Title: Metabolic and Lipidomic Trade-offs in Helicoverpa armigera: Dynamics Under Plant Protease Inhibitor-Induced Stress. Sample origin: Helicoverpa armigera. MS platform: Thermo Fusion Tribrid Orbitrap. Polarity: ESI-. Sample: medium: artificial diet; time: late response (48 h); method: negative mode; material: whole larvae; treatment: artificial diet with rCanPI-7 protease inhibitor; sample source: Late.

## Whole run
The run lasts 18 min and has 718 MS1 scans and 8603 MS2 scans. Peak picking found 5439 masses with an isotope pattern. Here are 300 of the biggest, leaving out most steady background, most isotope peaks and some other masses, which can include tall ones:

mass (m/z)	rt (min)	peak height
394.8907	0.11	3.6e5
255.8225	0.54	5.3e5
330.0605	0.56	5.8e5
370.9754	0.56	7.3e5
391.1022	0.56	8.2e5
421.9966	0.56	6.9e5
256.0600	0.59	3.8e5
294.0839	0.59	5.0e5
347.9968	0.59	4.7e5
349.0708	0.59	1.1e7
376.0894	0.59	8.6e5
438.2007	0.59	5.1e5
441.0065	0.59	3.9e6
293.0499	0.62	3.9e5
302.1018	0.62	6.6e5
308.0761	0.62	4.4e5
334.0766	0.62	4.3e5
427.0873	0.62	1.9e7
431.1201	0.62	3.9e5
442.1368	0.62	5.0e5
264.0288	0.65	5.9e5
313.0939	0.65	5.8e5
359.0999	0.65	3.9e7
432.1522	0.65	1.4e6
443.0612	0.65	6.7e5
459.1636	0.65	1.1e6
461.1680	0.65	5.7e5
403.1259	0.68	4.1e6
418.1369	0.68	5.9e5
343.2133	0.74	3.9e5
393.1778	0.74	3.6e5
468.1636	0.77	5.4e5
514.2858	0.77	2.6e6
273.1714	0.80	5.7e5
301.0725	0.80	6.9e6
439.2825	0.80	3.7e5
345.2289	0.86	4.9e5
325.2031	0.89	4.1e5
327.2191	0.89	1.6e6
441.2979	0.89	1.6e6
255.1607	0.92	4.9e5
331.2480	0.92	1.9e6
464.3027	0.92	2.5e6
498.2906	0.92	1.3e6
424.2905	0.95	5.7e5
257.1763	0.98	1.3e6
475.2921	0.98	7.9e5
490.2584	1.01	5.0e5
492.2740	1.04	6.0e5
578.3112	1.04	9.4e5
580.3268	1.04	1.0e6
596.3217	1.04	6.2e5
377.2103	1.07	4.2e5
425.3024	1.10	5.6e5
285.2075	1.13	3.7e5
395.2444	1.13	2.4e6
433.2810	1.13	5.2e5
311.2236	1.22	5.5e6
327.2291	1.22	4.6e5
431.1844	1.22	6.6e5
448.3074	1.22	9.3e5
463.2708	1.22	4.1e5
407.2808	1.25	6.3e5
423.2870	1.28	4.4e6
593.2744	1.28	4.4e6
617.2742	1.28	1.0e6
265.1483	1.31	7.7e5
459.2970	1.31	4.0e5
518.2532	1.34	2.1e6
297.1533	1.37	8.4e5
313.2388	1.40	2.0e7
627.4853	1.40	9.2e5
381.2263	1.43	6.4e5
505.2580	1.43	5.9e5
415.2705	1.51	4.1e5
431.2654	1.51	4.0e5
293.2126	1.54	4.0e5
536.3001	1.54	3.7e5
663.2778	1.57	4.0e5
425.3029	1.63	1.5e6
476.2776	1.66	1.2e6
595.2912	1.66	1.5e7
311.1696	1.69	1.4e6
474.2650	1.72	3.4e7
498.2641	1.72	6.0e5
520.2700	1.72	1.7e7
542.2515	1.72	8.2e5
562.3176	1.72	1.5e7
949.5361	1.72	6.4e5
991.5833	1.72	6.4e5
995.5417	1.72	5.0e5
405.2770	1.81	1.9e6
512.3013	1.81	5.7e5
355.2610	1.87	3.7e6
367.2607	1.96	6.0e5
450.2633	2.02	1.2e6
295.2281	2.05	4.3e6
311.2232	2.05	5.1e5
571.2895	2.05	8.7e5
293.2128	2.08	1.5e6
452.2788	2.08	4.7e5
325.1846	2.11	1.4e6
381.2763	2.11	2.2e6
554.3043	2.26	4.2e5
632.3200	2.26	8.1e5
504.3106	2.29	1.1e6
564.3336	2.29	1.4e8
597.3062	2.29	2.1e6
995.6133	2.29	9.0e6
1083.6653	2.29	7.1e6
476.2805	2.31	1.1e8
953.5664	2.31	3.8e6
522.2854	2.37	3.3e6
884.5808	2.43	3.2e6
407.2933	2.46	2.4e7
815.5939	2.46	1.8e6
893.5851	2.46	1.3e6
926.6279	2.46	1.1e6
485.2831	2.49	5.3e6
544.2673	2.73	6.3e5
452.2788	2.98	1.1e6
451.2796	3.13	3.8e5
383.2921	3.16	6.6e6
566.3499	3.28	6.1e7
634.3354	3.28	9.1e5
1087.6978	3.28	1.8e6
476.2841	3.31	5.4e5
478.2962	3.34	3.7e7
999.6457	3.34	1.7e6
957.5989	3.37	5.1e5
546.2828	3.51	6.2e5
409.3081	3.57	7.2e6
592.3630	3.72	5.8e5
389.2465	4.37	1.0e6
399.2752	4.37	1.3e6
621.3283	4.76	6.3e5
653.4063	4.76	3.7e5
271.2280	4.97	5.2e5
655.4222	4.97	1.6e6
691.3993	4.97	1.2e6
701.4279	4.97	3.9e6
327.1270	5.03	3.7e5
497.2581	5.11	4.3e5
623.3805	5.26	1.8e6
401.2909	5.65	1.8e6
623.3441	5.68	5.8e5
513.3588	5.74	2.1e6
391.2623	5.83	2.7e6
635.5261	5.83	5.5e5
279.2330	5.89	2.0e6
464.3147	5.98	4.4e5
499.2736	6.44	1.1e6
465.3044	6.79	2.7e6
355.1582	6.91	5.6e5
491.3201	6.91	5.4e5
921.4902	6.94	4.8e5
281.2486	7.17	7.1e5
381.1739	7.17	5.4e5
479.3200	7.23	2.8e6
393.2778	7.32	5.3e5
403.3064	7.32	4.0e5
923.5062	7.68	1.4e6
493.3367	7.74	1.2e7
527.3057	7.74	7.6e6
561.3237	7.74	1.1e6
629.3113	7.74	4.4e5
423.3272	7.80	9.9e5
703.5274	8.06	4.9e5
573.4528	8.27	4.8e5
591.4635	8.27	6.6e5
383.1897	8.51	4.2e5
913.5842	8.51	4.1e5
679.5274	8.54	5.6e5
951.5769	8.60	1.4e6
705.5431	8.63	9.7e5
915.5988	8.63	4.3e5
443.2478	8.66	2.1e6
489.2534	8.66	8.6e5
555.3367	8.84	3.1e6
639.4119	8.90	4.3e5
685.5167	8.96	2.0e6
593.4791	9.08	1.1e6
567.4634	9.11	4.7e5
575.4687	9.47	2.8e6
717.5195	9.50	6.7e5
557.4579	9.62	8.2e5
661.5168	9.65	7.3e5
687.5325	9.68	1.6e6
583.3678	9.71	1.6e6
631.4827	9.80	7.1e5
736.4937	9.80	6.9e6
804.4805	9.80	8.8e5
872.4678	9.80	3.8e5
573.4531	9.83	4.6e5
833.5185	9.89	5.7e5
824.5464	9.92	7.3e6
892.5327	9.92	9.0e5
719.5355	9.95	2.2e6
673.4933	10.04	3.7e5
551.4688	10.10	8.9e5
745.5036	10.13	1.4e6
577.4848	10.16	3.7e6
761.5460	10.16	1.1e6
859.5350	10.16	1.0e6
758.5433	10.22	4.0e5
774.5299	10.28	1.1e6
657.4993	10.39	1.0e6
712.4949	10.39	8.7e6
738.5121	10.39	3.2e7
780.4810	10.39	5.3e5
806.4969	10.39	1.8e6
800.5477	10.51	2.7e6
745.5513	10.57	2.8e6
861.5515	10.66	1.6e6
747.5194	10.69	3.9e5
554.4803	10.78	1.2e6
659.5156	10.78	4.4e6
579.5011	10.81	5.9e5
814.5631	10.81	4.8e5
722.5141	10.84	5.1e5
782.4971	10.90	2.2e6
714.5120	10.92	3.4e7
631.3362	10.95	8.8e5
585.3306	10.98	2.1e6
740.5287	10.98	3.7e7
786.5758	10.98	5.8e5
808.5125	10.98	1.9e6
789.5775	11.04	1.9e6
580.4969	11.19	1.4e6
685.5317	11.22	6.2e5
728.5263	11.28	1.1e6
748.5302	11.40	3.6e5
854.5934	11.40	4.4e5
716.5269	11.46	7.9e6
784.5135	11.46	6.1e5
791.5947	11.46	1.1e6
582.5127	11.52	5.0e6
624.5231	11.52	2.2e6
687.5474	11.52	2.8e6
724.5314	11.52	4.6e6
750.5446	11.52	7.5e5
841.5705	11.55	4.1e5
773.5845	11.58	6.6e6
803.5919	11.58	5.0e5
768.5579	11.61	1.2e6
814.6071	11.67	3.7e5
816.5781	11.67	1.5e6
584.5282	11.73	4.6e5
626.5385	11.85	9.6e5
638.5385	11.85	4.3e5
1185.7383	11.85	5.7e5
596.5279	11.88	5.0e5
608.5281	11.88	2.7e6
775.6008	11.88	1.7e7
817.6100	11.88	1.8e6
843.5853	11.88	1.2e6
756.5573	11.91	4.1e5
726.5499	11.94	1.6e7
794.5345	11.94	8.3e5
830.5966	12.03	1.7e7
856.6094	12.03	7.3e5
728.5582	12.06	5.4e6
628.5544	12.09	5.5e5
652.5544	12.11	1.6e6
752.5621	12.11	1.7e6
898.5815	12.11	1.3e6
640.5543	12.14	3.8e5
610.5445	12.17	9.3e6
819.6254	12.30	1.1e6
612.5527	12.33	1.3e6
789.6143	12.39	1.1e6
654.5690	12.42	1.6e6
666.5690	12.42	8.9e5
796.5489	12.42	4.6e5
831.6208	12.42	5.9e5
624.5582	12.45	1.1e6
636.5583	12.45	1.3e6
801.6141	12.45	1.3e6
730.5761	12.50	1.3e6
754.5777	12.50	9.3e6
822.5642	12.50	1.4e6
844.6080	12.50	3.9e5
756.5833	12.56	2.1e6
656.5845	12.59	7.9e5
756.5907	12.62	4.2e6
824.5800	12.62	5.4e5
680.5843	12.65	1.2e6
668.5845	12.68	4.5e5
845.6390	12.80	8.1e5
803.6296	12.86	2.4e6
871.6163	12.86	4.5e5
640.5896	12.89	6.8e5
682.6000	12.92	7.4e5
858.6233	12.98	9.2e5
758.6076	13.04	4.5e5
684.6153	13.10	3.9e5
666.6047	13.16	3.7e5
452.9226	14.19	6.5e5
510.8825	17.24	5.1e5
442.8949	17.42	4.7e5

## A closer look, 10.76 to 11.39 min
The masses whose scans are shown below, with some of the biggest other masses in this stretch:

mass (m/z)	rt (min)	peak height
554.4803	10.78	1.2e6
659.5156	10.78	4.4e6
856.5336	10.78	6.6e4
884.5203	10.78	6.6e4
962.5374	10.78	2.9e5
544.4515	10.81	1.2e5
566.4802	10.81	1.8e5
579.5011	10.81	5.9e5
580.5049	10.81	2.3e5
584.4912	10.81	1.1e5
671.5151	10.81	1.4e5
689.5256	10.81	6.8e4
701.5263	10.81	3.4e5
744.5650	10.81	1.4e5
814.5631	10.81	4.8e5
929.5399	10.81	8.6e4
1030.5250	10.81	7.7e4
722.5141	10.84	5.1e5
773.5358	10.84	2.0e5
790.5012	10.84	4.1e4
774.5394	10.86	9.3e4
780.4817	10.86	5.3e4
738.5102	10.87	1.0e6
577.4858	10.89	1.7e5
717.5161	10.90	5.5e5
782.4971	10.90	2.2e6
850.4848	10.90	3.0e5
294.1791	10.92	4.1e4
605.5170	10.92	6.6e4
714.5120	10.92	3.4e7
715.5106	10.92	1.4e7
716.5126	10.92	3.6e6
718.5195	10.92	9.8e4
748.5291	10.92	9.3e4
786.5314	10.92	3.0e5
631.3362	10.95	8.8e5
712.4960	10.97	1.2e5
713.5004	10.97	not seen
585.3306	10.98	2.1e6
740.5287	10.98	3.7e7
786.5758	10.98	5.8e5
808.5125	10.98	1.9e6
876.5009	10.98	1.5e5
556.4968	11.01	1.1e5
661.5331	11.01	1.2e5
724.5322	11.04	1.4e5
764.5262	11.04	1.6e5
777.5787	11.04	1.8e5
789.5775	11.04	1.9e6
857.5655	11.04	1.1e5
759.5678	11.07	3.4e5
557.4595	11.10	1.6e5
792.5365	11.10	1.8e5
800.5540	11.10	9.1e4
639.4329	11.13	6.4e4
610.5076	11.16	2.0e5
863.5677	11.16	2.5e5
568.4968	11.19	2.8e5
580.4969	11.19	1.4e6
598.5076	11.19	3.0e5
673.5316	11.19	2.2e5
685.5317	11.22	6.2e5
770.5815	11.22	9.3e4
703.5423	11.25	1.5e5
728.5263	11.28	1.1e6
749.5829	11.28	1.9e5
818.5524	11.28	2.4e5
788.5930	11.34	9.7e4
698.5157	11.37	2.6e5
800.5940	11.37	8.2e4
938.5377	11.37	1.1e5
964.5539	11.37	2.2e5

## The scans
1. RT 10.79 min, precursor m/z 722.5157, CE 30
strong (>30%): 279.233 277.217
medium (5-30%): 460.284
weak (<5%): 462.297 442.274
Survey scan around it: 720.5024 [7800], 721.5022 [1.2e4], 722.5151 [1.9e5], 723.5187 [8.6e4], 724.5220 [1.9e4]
Ion C41H73NO7P-, likely [M-H]- of C41H74NO7P; structure open. Estimated probability 0.99. Likely class: Glycerophospholipids.
Peak assignments:
m/z 277.217 C18H29O2-
m/z 279.233 C18H31O2-
m/z 460.284 C23H43NO6P-

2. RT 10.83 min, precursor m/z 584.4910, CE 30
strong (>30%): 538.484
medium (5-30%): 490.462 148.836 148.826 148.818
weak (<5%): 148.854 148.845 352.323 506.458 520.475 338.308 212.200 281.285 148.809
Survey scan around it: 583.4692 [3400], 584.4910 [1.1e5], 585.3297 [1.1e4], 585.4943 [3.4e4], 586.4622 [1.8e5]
Composition C34H66NO6-; not identified further. Estimated probability 0.97.
Peak assignments:
m/z 490.462 C32H60NO2- loss of C2H6O4
m/z 538.484 C33H64NO4- loss of CH2O2

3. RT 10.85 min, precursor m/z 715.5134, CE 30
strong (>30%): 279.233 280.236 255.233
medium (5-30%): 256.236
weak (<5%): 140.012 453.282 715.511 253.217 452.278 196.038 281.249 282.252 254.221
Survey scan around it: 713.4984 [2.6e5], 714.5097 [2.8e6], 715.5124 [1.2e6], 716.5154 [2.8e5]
Likely the lipid PE 34:2 (C39H74NO8P, [M-H]-). The selected precursor is its M+1 isotope peak. Estimated probability 0.87.

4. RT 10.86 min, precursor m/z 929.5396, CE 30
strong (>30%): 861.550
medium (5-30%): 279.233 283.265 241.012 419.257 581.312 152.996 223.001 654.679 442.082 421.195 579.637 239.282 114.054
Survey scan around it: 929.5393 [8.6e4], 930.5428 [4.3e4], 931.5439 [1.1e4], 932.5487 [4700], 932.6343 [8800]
Tentatively the lipid PI 36:2 (C45H83O13P, [M-H+HCOONa]-). This ion alone may not settle the call. Estimated probability 0.59.
Peak assignments:
m/z 279.233 C18H31O2-
m/z 283.265 C18H35O2-

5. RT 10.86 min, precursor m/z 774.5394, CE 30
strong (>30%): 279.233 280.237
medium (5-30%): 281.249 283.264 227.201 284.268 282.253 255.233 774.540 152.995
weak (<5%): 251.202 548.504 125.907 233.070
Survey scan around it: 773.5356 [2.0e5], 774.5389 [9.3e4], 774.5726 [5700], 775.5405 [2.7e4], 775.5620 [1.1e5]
Tentative composition C42H78O10P-.

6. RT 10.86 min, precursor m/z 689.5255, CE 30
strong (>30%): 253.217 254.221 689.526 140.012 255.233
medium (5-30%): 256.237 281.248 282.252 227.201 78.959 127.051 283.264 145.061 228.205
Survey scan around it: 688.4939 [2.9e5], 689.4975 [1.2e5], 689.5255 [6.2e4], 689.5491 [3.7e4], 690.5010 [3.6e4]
Tentative composition C37H74N2O7P-. Estimated probability 0.61. The spectrum may be mixed.
Peak assignments:
m/z 78.959 O3P-
m/z 127.051 C5H7N2O2-
m/z 140.012 C2H7NO4P-
m/z 145.061 C5H9N2O3-
m/z 227.201 C14H27O2-
m/z 253.217 C16H29O2-
m/z 255.233 C16H31O2-
m/z 281.248 C18H33O2-
m/z 283.264 C18H35O2-
m/z 689.526 precursor

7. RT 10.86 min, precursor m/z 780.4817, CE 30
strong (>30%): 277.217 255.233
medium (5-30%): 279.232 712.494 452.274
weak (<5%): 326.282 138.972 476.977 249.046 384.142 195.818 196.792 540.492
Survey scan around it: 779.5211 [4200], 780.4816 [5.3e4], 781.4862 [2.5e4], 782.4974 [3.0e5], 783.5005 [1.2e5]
Tentative composition C42H71NO10P-. A better scan would help confirm this. Estimated probability 0.77.
Peak assignments:
m/z 255.233 C16H31O2-
m/z 277.217 C18H29O2-
m/z 279.232 C18H31O2-

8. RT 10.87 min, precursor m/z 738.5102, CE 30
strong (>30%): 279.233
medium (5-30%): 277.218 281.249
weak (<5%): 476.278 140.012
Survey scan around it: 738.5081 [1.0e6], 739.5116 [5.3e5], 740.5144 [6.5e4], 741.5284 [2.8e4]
The fragments point to phosphatidylethanolamine: PE 18:2_18:2, C41H74NO8P, [M-H]-.
Peak assignments:
m/z 277.218 C18H29O2-
m/z 279.233 C18H31O2-
m/z 281.249 C18H33O2-

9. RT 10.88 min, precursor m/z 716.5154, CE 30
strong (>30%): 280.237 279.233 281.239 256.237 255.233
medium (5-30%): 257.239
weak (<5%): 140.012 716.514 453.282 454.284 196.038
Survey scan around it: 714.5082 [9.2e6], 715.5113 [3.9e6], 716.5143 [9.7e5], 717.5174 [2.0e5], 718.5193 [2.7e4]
Tentative composition C39H73NO8P-. The selected precursor is its M+2 isotope peak. Estimated probability 0.74.

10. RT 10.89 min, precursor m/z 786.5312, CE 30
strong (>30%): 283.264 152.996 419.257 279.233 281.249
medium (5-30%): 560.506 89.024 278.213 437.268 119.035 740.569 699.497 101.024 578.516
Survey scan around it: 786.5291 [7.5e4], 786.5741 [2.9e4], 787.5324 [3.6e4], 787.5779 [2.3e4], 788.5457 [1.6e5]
phosphatidylserine; PS 36:2; C42H78NO10P; [M-H]-.
Peak assignments:
m/z 89.024 C3H5O3-
m/z 101.024 C4H5O3-
m/z 119.035 C4H7O4-
m/z 152.996 C3H6O5P-
m/z 278.213 C17H28NO2-
m/z 279.233 C18H31O2-
m/z 281.249 C18H33O2-
m/z 283.264 C18H35O2-
m/z 437.268 C21H42O7P-
m/z 560.506 C36H66NO3-
m/z 578.516 C36H68NO4-
m/z 699.497 C39H72O8P- loss of C3H5NO2

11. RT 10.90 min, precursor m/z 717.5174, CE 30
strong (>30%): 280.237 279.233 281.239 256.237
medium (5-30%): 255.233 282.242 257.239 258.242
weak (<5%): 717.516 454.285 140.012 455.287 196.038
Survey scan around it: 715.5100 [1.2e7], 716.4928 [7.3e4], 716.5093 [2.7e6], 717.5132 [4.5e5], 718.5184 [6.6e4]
Tentative composition C38H74N2O8P-. This ion alone may not settle the call. Estimated probability 0.65.
Peak assignments:
m/z 255.233 C16H31O2-
m/z 279.233 C18H31O2-
m/z 717.516 precursor

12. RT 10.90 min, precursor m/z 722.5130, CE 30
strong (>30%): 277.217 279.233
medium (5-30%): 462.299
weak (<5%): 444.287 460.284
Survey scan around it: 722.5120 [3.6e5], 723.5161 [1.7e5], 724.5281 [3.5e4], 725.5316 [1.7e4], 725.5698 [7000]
Likely the lipid PE O-36:5 (C41H74NO7P, [M-H]-). Estimated probability 0.84.
Peak assignments:
m/z 277.217 C18H29O2-
m/z 279.233 C18H31O2-
m/z 462.299 C23H45NO6P-

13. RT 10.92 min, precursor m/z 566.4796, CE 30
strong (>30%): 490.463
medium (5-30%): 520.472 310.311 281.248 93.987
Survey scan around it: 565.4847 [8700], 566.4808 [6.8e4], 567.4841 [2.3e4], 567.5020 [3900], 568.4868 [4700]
Composition C34H64NO5-; not identified further. Estimated probability 0.99.
Peak assignments:
m/z 281.248 C18H33O2-
m/z 310.311 C20H40NO-
m/z 490.463 C32H60NO2- loss of C2H4O3
m/z 520.472 C33H62NO3- loss of CH2O2

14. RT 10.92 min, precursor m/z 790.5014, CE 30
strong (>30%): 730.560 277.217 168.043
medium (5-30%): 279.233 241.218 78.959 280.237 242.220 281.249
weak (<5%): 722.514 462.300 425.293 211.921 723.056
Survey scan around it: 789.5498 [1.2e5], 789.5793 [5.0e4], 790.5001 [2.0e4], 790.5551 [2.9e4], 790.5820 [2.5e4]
Comes out with scan 12, and the two masses fit one molecule, C41H74NO7P, as [M-H]- there and [M-H+HCOONa]- here. That would make the ion C42H74NNaO9P-.
Peak assignments:
m/z 78.959 O3P-
m/z 241.218 C15H29O2-
m/z 277.217 C18H29O2-
m/z 279.233 C18H31O2-
m/z 281.249 C18H33O2-

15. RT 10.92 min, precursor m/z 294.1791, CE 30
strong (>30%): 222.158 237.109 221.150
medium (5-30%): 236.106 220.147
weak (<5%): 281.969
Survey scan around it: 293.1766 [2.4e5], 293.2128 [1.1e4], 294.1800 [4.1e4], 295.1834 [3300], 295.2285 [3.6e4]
Composition C17H25O4-; not identified further. The selected precursor is its M+1 isotope peak.

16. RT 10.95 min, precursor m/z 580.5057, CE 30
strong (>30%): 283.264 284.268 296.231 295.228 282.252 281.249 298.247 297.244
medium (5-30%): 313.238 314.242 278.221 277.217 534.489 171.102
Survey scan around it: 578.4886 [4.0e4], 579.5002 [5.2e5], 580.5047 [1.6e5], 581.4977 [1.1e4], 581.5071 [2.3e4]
Tentative composition C36H67O5-. The selected precursor is its M+1 isotope peak. Estimated probability 0.64.

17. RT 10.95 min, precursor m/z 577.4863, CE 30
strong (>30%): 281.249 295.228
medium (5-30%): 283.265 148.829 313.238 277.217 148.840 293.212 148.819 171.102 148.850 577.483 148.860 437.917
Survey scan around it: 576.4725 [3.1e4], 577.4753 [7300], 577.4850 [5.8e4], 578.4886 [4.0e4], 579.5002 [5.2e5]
Composition C36H65O5-; not identified further. Estimated probability 1.00.
Peak assignments:
m/z 171.102 C9H15O3-
m/z 277.217 C18H29O2-
m/z 281.249 C18H33O2-
m/z 283.265 C18H35O2-
m/z 293.212 C18H29O3-
m/z 295.228 C18H31O3-
m/z 313.238 C18H33O4-
m/z 577.483 precursor

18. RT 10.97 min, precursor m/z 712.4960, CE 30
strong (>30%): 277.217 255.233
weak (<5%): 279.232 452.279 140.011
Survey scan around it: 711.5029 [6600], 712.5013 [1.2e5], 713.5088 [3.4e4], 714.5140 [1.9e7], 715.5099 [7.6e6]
phosphatidylethanolamine; PE 16:0_18:3; C39H72NO8P; [M-H]-. Double-bond positions are not determined.
Peak assignments:
m/z 255.233 C16H31O2-
m/z 277.217 C18H29O2-
m/z 279.232 C18H31O2-

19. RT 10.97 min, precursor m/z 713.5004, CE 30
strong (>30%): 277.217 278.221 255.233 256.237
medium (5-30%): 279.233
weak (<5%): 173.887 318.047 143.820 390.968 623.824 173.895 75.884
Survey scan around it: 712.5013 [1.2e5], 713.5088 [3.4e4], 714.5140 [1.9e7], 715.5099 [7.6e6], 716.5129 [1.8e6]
Likely the lipid PE 34:3 (C39H72NO8P, [M-H]-). The selected precursor is its M+1 isotope peak. Estimated probability 0.77.

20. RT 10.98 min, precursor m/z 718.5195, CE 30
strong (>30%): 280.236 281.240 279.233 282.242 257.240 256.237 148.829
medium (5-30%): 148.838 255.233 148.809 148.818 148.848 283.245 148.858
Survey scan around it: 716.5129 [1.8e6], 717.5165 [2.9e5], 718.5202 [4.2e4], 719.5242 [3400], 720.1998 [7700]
Composition C42H73NO6P-; not identified further. This ion alone may not settle the call.

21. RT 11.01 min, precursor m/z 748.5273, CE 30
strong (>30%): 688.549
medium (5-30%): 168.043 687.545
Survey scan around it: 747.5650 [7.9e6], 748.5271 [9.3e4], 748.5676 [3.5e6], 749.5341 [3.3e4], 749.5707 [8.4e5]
Tentative composition C43H75NO7P-. A better scan would help confirm this. The spectrum may be mixed.

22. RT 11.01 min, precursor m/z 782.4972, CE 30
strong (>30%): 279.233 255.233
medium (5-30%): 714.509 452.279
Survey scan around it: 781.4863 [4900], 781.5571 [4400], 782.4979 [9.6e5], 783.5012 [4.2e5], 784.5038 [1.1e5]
Likely the lipid PE 34:2 (C39H74NO8P, [M-H+HCOONa]-). This ion alone may not settle the call. Estimated probability 0.85.
Peak assignments:
m/z 255.233 C16H31O2-
m/z 279.233 C18H31O2-

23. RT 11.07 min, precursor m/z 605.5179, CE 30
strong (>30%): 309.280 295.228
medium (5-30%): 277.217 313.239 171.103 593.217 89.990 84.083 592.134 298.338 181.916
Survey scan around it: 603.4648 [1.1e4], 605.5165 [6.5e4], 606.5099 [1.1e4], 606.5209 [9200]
Tentative composition C38H69O5-. Estimated probability 0.78.
Peak assignments:
m/z 171.103 C9H15O3-
m/z 277.217 C18H29O2-
m/z 295.228 C18H31O3-
m/z 309.280 C20H37O2-
m/z 313.239 C18H33O4-

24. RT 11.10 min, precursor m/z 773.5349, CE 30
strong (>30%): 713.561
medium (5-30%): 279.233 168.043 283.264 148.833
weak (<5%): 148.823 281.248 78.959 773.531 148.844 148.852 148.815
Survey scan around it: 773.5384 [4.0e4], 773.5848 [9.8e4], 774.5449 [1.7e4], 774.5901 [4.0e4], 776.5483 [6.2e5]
Composition C42H78O10P-; not identified further. A better scan would help confirm this. The spectrum may be mixed.

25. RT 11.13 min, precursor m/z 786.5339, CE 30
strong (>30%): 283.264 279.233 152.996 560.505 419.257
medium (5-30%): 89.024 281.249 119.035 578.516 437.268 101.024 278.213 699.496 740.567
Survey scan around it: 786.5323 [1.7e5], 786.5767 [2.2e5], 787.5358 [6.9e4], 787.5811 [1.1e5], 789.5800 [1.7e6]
Composition C42H77NO10P-; not identified further. Estimated probability 1.00. Likely class: Glycerophospholipids.
Peak assignments:
m/z 89.024 C3H5O3-
m/z 101.024 C4H5O3-
m/z 119.035 C4H7O4-
m/z 152.996 C3H6O5P-
m/z 278.213 C17H28NO2-
m/z 279.233 C18H31O2-
m/z 281.249 C18H33O2-
m/z 283.264 C18H35O2-
m/z 437.268 C21H42O7P-
m/z 560.505 C36H66NO3-
m/z 578.516 C36H68NO4-
m/z 699.496 C39H72O8P- loss of C3H5NO2

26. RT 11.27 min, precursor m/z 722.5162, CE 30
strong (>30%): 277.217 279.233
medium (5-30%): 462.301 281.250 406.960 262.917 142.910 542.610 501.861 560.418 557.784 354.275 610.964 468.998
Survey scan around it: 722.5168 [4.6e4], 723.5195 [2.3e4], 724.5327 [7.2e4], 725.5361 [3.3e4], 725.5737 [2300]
Likely the lipid PE O-36:5 (C41H74NO7P, [M-H]-). Estimated probability 0.80.
Peak assignments:
m/z 277.217 C18H29O2-
m/z 279.233 C18H31O2-
m/z 281.250 C18H33O2-
m/z 462.301 C23H45NO6P-

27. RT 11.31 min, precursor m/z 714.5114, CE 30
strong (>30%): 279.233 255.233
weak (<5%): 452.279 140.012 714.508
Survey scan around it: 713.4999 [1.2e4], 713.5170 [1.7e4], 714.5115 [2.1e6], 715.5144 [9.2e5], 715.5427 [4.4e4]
This mass peaks at the same time as that of scan 22, and together they fit one molecule, C39H74NO8P, as [M-H+HCOONa]- there and [M-H]- here. The fragments point to phosphatidylethanolamine: PE 16:0_18:2, C39H74NO8P, [M-H]-.
Peak assignments:
m/z 255.233 C16H31O2-
m/z 279.233 C18H31O2-
m/z 714.508 precursor

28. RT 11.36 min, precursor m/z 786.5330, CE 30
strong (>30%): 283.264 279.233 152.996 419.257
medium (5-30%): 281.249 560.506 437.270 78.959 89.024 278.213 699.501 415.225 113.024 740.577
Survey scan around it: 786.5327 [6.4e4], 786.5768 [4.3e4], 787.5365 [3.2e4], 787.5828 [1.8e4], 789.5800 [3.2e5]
Level 3: PS 36:2 | C42H78NO10P | [M-H]-. Only the total of carbons and double bonds is known.
Peak assignments:
m/z 78.959 O3P-
m/z 89.024 C3H5O3-
m/z 113.024 C5H5O3-
m/z 152.996 C3H6O5P-
m/z 278.213 C17H28NO2-
m/z 279.233 C18H31O2-
m/z 281.249 C18H33O2-
m/z 283.264 C18H35O2-
m/z 560.506 C36H66NO3-

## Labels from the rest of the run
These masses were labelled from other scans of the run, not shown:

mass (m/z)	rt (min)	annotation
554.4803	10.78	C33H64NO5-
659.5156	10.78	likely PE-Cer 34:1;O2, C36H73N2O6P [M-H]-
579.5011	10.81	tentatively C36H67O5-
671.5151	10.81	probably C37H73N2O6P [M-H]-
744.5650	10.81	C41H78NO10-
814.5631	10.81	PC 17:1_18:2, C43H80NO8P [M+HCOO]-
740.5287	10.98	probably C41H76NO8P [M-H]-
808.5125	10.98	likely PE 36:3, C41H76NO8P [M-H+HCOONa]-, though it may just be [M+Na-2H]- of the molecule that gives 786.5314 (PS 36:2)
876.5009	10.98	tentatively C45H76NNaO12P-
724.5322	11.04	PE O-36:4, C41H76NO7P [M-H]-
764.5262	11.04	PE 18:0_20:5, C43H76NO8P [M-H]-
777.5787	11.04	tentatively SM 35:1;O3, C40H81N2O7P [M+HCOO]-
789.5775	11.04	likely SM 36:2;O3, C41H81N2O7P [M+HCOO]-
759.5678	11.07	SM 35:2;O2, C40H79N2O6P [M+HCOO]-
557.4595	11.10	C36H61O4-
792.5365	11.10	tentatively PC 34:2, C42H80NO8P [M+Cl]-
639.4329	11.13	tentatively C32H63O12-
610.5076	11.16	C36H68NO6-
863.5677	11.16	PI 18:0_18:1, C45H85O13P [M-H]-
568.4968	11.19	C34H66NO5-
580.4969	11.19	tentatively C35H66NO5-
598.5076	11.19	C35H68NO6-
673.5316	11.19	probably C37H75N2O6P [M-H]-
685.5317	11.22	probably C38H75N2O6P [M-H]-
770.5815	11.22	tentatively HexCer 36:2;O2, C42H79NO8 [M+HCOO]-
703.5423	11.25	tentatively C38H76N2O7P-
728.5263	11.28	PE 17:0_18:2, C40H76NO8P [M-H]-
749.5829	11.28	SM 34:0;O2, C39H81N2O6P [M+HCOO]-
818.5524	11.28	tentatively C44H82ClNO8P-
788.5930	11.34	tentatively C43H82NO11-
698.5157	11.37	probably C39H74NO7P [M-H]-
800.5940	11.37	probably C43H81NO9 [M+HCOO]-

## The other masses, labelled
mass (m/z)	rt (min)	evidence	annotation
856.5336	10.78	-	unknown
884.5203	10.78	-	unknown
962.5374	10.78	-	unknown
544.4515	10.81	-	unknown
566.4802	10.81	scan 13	C34H64NO5-
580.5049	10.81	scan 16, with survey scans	probably an isotope peak of 579.5011
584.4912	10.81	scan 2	C34H66NO6-
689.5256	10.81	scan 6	tentatively C37H74N2O7P- (the spectrum may be mixed)
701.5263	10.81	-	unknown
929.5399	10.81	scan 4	tentatively PI 36:2, C45H83O13P [M-H+HCOONa]-
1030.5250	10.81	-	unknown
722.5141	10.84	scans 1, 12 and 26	likely PE O-36:5, C41H74NO7P [M-H]-
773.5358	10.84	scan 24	probably C42H78O10P- (the spectrum may be mixed)
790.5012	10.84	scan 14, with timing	probably [M-H+HCOONa]- of the molecule that gives 722.5141 (likely PE O-36:5)
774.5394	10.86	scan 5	perhaps an isotope peak of C42H78O10P-
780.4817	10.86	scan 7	tentatively C42H71NO10P-
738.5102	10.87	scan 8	PE 18:2_18:2, C41H74NO8P [M-H]-
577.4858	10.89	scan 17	C36H65O5-
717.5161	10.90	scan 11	tentatively C38H74N2O8P-
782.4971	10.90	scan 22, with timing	probably [M-H+HCOONa]- of the molecule that gives 714.5120 (PE 16:0_18:2)
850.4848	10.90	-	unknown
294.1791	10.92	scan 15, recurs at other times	perhaps an isotope peak of C17H25O4- (perhaps background, or a peak's tail)
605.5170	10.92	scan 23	tentatively C38H69O5-
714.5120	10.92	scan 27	PE 16:0_18:2, C39H74NO8P [M-H]-
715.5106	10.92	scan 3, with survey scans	probably an isotope peak of 714.5120
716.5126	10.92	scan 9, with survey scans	probably an isotope peak of 714.5120
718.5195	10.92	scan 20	probably C42H73NO6P-
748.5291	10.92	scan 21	tentatively C43H75NO7P- (the spectrum may be mixed)
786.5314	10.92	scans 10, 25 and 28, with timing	PS 36:2, C42H78NO10P [M-H]-, though it may just be [M+HCOO]- of the molecule that gives 740.5287 (C41H76NO8P)
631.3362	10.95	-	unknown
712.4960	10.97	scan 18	PE 16:0_18:3, C39H72NO8P [M-H]-
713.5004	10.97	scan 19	perhaps an isotope peak of C39H71NO8P- (not in the survey scan, so doubtful)
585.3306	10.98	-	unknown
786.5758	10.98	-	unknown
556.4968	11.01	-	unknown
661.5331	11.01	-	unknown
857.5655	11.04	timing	probably [M+HCOO+HCOONa]- of the molecule that gives 789.5775 (likely SM 36:2;O3)
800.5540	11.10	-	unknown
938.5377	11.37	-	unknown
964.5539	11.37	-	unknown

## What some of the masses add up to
- At 10.84 min, 2 masses probably come from one molecule, likely PE O-36:5 (C41H74NO7P): 722.5141 [M-H]- and 790.5012 [M-H+HCOONa]-.
- At 10.92 min, 2 masses probably come from one molecule, PE 16:0_18:2 (C39H74NO8P): 714.5120 [M-H]- and 782.4971 [M-H+HCOONa]-.
- At 11.04 min, 2 masses probably come from one molecule, likely SM 36:2;O3 (C41H81N2O7P): 789.5775 [M+HCOO]- and 857.5655 [M+HCOO+HCOONa]-.